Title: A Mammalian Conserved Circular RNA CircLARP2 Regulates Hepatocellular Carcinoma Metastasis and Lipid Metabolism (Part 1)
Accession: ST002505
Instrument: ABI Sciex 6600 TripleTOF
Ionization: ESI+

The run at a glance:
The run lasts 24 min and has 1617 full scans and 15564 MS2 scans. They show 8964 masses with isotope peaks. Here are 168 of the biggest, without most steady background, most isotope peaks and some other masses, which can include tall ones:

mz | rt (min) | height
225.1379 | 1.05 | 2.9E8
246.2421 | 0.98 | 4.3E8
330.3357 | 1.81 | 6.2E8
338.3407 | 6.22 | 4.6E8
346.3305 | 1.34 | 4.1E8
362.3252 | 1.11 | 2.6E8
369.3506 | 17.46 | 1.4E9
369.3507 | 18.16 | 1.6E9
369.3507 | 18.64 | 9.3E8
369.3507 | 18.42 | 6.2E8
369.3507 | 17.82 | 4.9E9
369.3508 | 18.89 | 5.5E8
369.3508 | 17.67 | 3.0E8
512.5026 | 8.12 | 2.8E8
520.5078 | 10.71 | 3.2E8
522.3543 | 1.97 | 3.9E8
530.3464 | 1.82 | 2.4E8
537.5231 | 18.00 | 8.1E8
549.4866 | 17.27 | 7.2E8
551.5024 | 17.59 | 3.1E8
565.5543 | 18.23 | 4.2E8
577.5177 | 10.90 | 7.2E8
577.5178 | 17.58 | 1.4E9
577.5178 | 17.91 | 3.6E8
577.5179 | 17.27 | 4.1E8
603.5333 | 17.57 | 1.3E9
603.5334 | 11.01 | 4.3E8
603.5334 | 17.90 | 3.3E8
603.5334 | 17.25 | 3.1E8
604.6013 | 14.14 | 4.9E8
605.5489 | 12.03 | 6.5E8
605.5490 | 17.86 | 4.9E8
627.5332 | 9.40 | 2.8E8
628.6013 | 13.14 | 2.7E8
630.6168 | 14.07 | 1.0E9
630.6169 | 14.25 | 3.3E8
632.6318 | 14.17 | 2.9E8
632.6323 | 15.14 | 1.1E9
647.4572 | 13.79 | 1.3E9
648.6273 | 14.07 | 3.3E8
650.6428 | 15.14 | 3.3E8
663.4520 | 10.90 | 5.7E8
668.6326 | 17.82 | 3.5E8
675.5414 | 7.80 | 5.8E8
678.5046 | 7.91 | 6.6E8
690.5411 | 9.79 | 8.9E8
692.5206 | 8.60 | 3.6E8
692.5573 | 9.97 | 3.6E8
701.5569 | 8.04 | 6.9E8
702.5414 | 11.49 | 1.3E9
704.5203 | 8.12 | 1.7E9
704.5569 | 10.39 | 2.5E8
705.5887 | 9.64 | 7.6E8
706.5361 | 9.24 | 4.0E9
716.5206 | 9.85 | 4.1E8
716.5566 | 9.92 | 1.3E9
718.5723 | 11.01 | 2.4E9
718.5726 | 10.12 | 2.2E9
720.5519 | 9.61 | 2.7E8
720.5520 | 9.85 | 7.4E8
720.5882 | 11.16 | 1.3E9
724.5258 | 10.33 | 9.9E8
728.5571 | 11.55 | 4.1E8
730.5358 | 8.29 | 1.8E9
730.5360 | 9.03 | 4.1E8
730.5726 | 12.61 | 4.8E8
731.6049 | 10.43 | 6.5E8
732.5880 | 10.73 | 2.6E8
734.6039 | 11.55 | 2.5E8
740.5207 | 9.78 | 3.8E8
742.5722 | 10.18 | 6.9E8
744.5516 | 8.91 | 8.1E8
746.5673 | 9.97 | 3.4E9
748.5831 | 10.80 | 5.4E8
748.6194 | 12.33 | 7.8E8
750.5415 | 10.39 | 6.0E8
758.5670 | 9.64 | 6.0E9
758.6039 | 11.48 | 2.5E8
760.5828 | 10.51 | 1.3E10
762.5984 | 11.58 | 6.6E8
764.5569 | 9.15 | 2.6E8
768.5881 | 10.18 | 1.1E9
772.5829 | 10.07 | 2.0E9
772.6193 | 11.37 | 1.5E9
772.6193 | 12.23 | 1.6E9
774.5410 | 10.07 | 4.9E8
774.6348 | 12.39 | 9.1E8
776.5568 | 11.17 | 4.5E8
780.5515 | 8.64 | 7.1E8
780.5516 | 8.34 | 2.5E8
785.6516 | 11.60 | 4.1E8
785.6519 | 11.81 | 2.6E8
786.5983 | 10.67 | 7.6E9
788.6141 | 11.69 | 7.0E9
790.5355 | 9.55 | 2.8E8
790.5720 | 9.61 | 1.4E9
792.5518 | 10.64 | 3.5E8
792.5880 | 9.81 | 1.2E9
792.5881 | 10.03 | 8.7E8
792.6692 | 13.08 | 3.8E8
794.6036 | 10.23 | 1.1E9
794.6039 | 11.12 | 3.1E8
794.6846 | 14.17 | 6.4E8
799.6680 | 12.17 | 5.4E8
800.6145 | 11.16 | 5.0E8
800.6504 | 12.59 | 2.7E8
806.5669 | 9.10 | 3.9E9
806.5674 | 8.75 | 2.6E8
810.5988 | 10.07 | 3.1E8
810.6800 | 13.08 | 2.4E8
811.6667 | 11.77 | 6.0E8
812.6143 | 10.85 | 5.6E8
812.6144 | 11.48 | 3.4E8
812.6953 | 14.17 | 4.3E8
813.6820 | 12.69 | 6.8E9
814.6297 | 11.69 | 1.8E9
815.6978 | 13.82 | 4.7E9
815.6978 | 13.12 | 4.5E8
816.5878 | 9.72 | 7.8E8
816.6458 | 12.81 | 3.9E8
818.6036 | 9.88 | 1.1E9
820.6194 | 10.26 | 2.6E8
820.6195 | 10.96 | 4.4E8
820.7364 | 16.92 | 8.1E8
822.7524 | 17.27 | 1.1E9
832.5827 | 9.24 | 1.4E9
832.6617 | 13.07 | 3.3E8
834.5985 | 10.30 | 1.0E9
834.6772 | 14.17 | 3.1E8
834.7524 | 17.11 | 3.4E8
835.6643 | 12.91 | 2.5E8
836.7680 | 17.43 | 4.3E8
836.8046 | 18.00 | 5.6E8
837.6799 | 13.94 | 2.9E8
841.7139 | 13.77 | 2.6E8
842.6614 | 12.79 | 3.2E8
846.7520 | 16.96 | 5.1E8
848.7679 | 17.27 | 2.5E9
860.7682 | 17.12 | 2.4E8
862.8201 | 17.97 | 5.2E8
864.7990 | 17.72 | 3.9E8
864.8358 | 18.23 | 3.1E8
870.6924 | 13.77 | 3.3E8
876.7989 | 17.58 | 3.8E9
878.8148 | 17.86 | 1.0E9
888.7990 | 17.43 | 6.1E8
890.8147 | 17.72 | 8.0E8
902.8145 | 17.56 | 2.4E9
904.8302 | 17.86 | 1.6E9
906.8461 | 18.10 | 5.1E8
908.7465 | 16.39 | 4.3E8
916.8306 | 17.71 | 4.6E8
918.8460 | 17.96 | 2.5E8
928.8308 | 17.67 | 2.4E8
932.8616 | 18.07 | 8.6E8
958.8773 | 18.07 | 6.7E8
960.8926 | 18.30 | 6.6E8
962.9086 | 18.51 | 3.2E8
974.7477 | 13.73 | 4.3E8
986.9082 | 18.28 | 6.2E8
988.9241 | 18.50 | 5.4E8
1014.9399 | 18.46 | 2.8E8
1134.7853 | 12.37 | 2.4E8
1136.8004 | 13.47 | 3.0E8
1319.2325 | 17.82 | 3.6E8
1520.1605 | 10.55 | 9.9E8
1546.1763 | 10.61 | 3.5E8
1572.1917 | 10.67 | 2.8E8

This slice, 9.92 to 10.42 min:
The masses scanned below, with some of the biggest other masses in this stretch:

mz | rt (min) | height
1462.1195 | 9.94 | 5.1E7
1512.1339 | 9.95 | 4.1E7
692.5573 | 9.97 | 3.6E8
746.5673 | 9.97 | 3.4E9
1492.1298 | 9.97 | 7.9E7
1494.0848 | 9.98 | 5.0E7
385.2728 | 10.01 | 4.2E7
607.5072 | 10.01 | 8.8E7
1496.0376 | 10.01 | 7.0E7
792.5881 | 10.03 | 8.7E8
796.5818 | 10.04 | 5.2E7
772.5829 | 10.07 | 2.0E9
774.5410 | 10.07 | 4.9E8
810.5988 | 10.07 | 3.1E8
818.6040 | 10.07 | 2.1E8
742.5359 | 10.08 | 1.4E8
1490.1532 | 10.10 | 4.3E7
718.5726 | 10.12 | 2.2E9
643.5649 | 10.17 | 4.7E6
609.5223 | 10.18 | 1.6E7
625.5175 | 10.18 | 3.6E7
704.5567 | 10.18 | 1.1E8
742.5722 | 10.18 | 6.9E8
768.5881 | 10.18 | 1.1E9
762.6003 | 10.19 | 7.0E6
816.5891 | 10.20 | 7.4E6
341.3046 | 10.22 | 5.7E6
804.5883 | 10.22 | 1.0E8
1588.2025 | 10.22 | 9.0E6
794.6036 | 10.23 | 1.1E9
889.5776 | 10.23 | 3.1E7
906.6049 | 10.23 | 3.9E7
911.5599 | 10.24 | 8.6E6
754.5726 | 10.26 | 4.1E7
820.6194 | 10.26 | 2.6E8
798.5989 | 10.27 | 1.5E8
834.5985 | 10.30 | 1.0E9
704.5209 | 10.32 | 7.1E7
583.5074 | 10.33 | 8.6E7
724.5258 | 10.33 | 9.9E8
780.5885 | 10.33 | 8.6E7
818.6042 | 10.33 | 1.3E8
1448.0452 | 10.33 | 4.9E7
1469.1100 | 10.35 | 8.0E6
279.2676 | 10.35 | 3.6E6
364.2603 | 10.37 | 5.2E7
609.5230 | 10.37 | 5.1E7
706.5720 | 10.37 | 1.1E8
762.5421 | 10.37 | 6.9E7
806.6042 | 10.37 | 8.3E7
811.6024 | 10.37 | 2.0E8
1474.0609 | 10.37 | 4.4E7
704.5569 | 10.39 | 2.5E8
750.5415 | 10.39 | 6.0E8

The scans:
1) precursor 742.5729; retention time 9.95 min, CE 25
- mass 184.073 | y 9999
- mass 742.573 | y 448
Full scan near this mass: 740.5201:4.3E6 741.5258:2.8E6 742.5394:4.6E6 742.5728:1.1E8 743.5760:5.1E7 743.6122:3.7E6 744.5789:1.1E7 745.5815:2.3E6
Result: Likely formula C42H80NO7P ([M+H]+, ion C42H81NO7P+). Likely class: Glycerophospholipids.
Peaks:
184.073: C5H15NO4P+
742.573: C42H81NO7P+ precursor

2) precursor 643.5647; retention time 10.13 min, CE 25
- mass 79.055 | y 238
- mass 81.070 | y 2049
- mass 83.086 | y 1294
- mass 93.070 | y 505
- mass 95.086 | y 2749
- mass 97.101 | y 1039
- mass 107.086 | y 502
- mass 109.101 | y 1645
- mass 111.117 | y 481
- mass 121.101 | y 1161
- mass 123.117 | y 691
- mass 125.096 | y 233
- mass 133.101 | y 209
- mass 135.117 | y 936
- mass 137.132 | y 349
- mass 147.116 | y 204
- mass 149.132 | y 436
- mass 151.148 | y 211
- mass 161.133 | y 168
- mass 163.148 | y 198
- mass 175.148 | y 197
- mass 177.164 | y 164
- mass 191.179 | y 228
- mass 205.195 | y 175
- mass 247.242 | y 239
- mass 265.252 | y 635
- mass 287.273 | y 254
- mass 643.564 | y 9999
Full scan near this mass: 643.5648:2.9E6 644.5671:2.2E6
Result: Likely formula C42H76O5 ([M+H-H2O]+, ion C42H75O4+). Likely class: Glycerolipids.
Peaks:
79.055: C6H7+
81.070: C6H9+
83.086: C6H11+
93.070: C7H9+
95.086: C7H11+
97.101: C7H13+
107.086: C8H11+
109.101: C8H13+
111.117: C8H15+
121.101: C9H13+
123.117: C9H15+
125.096: C8H13O+
133.101: C10H13+
135.117: C10H15+
137.132: C10H17+
147.116: C11H15+
149.132: C11H17+
151.148: C11H19+
161.133: C12H17+
163.148: C12H19+
175.148: C13H19+
177.164: C13H21+
191.179: C14H23+
205.195: C15H25+
247.242: C18H31+
265.252: C18H33O+
287.273: C21H35+
643.564: C42H75O4+ precursor

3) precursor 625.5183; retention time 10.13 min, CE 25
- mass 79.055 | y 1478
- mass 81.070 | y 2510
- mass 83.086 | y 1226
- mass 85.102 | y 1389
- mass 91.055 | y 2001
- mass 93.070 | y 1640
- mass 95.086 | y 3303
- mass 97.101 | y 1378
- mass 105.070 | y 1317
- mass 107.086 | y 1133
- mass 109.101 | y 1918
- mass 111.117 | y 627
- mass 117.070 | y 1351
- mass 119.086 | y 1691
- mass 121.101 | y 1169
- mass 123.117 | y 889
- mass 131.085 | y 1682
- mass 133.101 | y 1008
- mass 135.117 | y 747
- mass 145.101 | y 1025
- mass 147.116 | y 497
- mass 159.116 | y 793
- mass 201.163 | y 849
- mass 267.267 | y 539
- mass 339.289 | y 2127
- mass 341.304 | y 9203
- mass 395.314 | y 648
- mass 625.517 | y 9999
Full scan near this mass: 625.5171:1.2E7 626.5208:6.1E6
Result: Best ion formula, uncertain: C41H69O4+.
Peaks:
79.055: C6H7+
81.070: C6H9+
83.086: C6H11+
85.102: C6H13+
91.055: C7H7+
93.070: C7H9+
95.086: C7H11+
97.101: C7H13+
105.070: C8H9+
107.086: C8H11+
109.101: C8H13+
111.117: C8H15+
117.070: C9H9+
119.086: C9H11+
121.101: C9H13+
123.117: C9H15+
131.085: C10H11+
133.101: C10H13+
135.117: C10H15+
145.101: C11H13+
147.116: C11H15+
159.116: C12H15+
201.163: C15H21+
339.289: C21H39O3+
341.304: C21H41O3+
625.517: C41H69O4+ precursor

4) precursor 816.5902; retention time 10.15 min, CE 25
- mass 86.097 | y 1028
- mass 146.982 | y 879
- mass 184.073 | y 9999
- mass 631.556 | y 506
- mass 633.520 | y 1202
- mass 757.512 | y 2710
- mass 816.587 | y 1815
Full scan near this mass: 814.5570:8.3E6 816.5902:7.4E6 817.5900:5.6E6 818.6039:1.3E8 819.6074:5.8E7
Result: Best ion formula, uncertain: C46H84NNaO7P+. Likely class: Glycerophospholipids.
Peaks:
86.097: C5H12N+
146.982: C2H5NaO4P+
816.587: C46H84NNaO7P+ precursor

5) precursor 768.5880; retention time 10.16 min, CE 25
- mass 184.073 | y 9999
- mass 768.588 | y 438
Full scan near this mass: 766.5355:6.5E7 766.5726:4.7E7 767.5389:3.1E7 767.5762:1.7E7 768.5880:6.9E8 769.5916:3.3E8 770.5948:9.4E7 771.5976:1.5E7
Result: [M+H]+ of PC O-36:4, C44H82NO7P.
Peaks:
184.073: C5H15NO4P+
768.588: C44H83NO7P+ precursor

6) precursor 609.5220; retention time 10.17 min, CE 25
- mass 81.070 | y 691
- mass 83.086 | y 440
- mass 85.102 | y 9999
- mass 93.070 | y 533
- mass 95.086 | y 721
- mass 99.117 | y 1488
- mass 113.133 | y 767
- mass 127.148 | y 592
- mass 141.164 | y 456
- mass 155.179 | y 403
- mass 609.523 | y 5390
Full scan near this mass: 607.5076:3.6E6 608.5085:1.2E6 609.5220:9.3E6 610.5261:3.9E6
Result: Best ion formula, uncertain: C41H69O3+. Another ion of the same compound would help confirm this.
Peaks:
81.070: C6H9+
83.086: C6H11+
85.102: C6H13+
93.070: C7H9+
95.086: C7H11+
99.117: C7H15+
113.133: C8H17+
127.148: C9H19+
141.164: C10H21+
155.179: C11H23+
609.523: C41H69O3+ precursor

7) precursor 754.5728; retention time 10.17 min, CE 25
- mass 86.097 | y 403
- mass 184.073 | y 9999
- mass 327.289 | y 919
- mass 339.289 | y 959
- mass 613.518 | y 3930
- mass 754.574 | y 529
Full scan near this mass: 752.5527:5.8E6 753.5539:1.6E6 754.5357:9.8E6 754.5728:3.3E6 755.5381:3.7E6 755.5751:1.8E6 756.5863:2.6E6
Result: Best ion formula, uncertain: C43H81NO7P+. The spectrum may be mixed.
Peaks:
86.097: C5H12N+
184.073: C5H15NO4P+
327.289: C20H39O3+
339.289: C21H39O3+
613.518: C40H69O4+
754.574: C43H81NO7P+ precursor

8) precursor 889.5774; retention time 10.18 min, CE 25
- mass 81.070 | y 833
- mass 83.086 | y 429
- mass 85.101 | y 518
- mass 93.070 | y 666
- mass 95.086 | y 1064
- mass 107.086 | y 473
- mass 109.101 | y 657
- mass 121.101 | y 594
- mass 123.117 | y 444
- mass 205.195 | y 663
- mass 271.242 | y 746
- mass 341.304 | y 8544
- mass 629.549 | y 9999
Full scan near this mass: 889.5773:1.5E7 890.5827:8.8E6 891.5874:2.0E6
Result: A weak lead: PI 38:3, C47H85O13P, [M+H]+.
Peaks:
81.070: C6H9+
83.086: C6H11+
85.101: C6H13+
93.070: C7H9+
95.086: C7H11+
107.086: C8H11+
109.101: C8H13+
121.101: C9H13+
123.117: C9H15+
205.195: C15H25+
271.242: C20H31+
341.304: C21H41O3+
629.549: C41H73O4+

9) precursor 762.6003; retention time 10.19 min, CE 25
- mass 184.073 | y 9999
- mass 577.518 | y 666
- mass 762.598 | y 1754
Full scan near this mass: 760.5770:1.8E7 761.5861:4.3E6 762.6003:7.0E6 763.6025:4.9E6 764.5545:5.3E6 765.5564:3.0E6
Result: Lipid: PC 34:0 (C42H84NO8P, [M+H]+).
Peaks:
184.073: C5H15NO4P+
577.518: C37H69O4+
762.598: C42H85NO8P+ precursor

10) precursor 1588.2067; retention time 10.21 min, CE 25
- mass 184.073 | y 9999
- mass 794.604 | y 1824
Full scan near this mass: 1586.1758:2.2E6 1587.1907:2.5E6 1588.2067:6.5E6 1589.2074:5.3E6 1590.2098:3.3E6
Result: Likely the lipid PC O-38:5 (C46H84NO7P, [2M+H]+). Another ion of the same compound would help confirm this.
Peaks:
184.073: C5H15NO4P+

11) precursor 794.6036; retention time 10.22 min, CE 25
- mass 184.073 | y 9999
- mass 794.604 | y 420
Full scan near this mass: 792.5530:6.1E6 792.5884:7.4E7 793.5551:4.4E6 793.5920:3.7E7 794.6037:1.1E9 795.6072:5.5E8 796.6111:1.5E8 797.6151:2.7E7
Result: Appears at about the same time as scan 10, and together they fit one molecule, C46H84NO7P, as [2M+H]+ there and [M+H]+ here. That would make the ion C46H85NO7P+.
Peaks:
184.073: C5H15NO4P+
794.604: C46H85NO7P+ precursor

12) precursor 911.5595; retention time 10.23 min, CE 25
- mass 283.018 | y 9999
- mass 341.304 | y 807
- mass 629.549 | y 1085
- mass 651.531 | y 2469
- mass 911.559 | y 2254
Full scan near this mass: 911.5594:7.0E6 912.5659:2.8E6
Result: Comes out with scan 8, and the two masses fit one molecule, C47H85O13P, as [M+H]+ there and [M+Na]+ here. So this ion is probably C47H85NaO13P+.

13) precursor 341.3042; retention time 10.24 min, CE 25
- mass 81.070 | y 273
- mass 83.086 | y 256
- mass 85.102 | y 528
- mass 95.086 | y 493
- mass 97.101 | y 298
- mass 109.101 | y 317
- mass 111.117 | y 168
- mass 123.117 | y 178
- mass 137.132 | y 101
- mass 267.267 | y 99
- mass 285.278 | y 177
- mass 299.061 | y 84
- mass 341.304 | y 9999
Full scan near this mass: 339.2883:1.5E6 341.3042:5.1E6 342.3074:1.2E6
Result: The ion is C21H41O3+. Likely class: Glycerolipids. May be an in-source fragment.
Peaks:
81.070: C6H9+
83.086: C6H11+
85.102: C6H13+
95.086: C7H11+
97.101: C7H13+
109.101: C8H13+
111.117: C8H15+
123.117: C9H15+
137.132: C10H17+
285.278: C18H37O2+ (loss of C3H4O)
341.304: C21H41O3+ precursor

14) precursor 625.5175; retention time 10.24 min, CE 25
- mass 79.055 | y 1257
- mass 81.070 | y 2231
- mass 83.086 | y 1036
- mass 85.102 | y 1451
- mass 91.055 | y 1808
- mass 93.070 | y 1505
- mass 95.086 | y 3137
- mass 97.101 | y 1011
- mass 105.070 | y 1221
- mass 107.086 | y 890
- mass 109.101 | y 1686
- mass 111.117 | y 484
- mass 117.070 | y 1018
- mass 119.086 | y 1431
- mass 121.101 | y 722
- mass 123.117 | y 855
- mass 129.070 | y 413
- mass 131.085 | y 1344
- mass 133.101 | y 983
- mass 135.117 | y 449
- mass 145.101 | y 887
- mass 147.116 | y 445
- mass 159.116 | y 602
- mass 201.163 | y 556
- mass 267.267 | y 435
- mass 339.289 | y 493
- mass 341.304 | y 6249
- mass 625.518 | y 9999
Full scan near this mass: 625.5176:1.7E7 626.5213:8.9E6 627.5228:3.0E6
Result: The ion is C41H69O4+. Likely class: Glycerolipids.
Peaks:
79.055: C6H7+
81.070: C6H9+
83.086: C6H11+
85.102: C6H13+
91.055: C7H7+
93.070: C7H9+
95.086: C7H11+
97.101: C7H13+
105.070: C8H9+
107.086: C8H11+
109.101: C8H13+
111.117: C8H15+
117.070: C9H9+
119.086: C9H11+
121.101: C9H13+
123.117: C9H15+
129.070: C10H9+
131.085: C10H11+
133.101: C10H13+
135.117: C10H15+
145.101: C11H13+
147.116: C11H15+
159.116: C12H15+
201.163: C15H21+
339.289: C21H39O3+
341.304: C21H41O3+
625.518: C41H69O4+ precursor

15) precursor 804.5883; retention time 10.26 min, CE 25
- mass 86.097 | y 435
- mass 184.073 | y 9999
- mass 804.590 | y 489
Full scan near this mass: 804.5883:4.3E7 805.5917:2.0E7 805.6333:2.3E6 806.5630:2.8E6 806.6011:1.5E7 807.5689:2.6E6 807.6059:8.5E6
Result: Likely formula C47H82NO7P ([M+H]+, ion C47H83NO7P+). Likely class: Glycerophospholipids.
Peaks:
86.097: C5H12N+
184.073: C5H15NO4P+
804.590: C47H83NO7P+ precursor

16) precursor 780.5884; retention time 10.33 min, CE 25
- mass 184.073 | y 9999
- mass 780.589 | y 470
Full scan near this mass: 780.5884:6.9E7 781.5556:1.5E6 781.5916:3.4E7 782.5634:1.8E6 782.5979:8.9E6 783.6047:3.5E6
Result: Likely formula C45H82NO7P ([M+H]+, ion C45H83NO7P+). Likely class: Glycerophospholipids.
Peaks:
184.073: C5H15NO4P+
780.589: C45H83NO7P+ precursor

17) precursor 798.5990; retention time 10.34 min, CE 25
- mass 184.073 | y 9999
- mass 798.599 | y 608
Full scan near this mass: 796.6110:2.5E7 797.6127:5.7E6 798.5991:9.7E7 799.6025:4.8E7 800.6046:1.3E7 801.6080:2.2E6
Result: Best ion formula, uncertain: C45H85NO8P+.
Peaks:
184.073: C5H15NO4P+
798.599: C45H85NO8P+ precursor

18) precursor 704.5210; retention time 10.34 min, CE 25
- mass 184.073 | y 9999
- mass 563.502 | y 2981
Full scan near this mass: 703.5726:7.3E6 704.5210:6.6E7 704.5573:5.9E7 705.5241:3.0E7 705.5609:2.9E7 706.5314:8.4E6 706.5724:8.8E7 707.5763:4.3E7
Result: The ion is C38H75NO8P+. Likely class: Glycerophospholipids.
Peaks:
184.073: C5H15NO4P+
563.502: C36H67O4+

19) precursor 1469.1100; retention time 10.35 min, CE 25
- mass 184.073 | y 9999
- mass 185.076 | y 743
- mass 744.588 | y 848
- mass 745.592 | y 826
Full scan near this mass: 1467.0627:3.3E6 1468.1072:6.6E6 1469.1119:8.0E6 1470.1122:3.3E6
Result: Best ion formula, uncertain: C80H160NO17P2+.
Peaks:
184.073: C5H15NO4P+

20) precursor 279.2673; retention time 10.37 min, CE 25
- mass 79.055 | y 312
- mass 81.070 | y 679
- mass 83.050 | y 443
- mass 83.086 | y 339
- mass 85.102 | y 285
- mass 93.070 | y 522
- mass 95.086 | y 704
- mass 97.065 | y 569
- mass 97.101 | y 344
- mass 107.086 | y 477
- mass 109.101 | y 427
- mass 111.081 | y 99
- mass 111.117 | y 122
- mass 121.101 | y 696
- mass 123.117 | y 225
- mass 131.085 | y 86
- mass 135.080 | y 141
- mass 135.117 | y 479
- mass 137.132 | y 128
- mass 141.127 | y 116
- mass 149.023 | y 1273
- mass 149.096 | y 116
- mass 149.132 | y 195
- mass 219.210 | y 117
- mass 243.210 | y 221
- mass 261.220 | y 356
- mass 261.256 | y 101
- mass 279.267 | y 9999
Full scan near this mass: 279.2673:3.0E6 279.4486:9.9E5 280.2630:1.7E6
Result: The ion is C19H35O+.
Peaks:
79.055: C6H7+
81.070: C6H9+
83.050: C5H7O+
83.086: C6H11+
85.102: C6H13+
93.070: C7H9+
95.086: C7H11+
97.065: C6H9O+
97.101: C7H13+
107.086: C8H11+
109.101: C8H13+
111.081: C7H11O+
111.117: C8H15+
121.101: C9H13+
123.117: C9H15+
135.117: C10H15+
137.132: C10H17+
141.127: C9H17O+
149.132: C11H17+
279.267: C19H35O+ precursor

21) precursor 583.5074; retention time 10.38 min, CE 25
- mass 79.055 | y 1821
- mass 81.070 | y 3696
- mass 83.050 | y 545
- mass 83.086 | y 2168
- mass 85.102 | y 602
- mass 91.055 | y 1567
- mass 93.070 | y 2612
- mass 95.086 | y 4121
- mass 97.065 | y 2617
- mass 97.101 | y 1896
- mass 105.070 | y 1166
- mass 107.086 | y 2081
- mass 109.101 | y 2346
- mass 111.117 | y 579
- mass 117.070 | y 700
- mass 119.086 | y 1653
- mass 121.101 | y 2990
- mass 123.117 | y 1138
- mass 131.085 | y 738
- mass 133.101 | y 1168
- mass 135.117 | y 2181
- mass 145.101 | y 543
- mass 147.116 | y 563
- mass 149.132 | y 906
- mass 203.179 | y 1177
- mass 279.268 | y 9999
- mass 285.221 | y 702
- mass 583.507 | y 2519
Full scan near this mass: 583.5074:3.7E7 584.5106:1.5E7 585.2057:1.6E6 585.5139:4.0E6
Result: Best ion formula, uncertain: C39H67O3+.
Peaks:
79.055: C6H7+
81.070: C6H9+
83.050: C5H7O+
83.086: C6H11+
85.102: C6H13+
91.055: C7H7+
93.070: C7H9+
95.086: C7H11+
97.065: C6H9O+
97.101: C7H13+
105.070: C8H9+
107.086: C8H11+
109.101: C8H13+
111.117: C8H15+
117.070: C9H9+
119.086: C9H11+
121.101: C9H13+
123.117: C9H15+
131.085: C10H11+
133.101: C10H13+
135.117: C10H15+
145.101: C11H13+
147.116: C11H15+
149.132: C11H17+
203.179: C15H23+
279.268: C19H35O+
285.221: C20H29O+
583.507: C39H67O3+ precursor

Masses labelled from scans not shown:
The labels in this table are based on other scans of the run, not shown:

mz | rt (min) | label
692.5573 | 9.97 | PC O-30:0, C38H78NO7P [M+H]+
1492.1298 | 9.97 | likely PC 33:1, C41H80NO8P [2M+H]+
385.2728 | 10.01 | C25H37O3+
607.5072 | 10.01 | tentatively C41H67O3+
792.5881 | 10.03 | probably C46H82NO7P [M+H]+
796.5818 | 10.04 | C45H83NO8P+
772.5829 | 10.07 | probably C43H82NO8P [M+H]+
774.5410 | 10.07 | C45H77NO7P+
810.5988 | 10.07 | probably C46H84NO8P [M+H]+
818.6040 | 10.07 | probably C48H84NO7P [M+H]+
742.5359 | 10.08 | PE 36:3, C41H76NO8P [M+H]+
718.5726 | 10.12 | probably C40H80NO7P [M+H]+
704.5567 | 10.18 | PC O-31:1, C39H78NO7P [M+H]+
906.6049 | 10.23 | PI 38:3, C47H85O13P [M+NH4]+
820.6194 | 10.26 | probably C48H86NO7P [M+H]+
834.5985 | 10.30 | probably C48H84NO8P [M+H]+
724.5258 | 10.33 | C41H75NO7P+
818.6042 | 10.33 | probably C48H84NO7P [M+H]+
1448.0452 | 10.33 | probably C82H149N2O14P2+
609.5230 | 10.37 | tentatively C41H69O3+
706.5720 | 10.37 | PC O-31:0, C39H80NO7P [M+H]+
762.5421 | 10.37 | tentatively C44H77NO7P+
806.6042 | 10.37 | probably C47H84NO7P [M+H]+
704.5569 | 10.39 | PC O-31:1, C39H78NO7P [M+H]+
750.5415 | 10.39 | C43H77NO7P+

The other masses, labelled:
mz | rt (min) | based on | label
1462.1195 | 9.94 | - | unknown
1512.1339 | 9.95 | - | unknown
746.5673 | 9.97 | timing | probably [M+H]+ of the molecule that gives 1492.1298 (likely PC 33:1)
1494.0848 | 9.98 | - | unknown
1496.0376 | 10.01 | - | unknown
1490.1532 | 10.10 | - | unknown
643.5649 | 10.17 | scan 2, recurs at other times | probably C42H76O5 [M+H-H2O]+ (perhaps background, or a peak's tail)
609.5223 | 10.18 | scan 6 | tentatively C41H69O3+
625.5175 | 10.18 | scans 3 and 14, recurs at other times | tentatively C41H69O4+ (perhaps background, or a peak's tail)
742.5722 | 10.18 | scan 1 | probably C42H80NO7P [M+H]+
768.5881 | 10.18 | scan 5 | PC O-36:4, C44H82NO7P [M+H]+
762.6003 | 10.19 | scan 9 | PC 34:0, C42H84NO8P [M+H]+
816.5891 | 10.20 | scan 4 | tentatively C46H84NNaO7P+
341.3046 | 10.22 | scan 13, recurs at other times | C21H41O3+ (perhaps background, or a peak's tail)
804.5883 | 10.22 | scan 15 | probably C47H82NO7P [M+H]+
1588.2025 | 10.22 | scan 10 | likely PC O-38:5, C46H84NO7P [2M+H]+
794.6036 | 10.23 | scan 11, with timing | probably [M+H]+ of the molecule that gives 1588.2025 (likely PC O-38:5)
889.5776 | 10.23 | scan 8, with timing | probably [M+H]+ of the molecule that gives 906.6049 (PI 38:3)
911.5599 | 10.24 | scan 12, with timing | probably [M+Na]+ of the molecule that gives 906.6049 (PI 38:3)
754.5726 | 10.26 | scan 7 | tentatively C43H81NO7P+ (the spectrum may be mixed)
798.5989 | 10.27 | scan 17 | tentatively C45H85NO8P+
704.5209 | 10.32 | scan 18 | C38H75NO8P+
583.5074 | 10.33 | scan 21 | tentatively C39H67O3+
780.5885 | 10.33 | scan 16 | probably C45H82NO7P [M+H]+
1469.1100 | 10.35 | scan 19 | tentatively C80H160NO17P2+
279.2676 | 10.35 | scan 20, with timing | C19H35O+, probably an in-source fragment of the molecule that gives 583.5074 (tentatively C39H67O3+)
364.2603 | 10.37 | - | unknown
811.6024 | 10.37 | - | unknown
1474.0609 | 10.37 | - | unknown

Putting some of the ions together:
- At 9.97 min, 2 masses probably come from one molecule, likely PC 33:1 (C41H80NO8P): 1492.1298 [2M+H]+ and 746.5673 [M+H]+.
- At 10.22 min, 2 masses probably come from one molecule, likely PC O-38:5 (C46H84NO7P): 1588.2025 [2M+H]+ and 794.6036 [M+H]+.
- At 10.23 min, 3 masses probably come from one molecule, PI 38:3 (C47H85O13P): 906.6049 [M+NH4]+, 889.5776 [M+H]+ and 911.5599 [M+Na]+.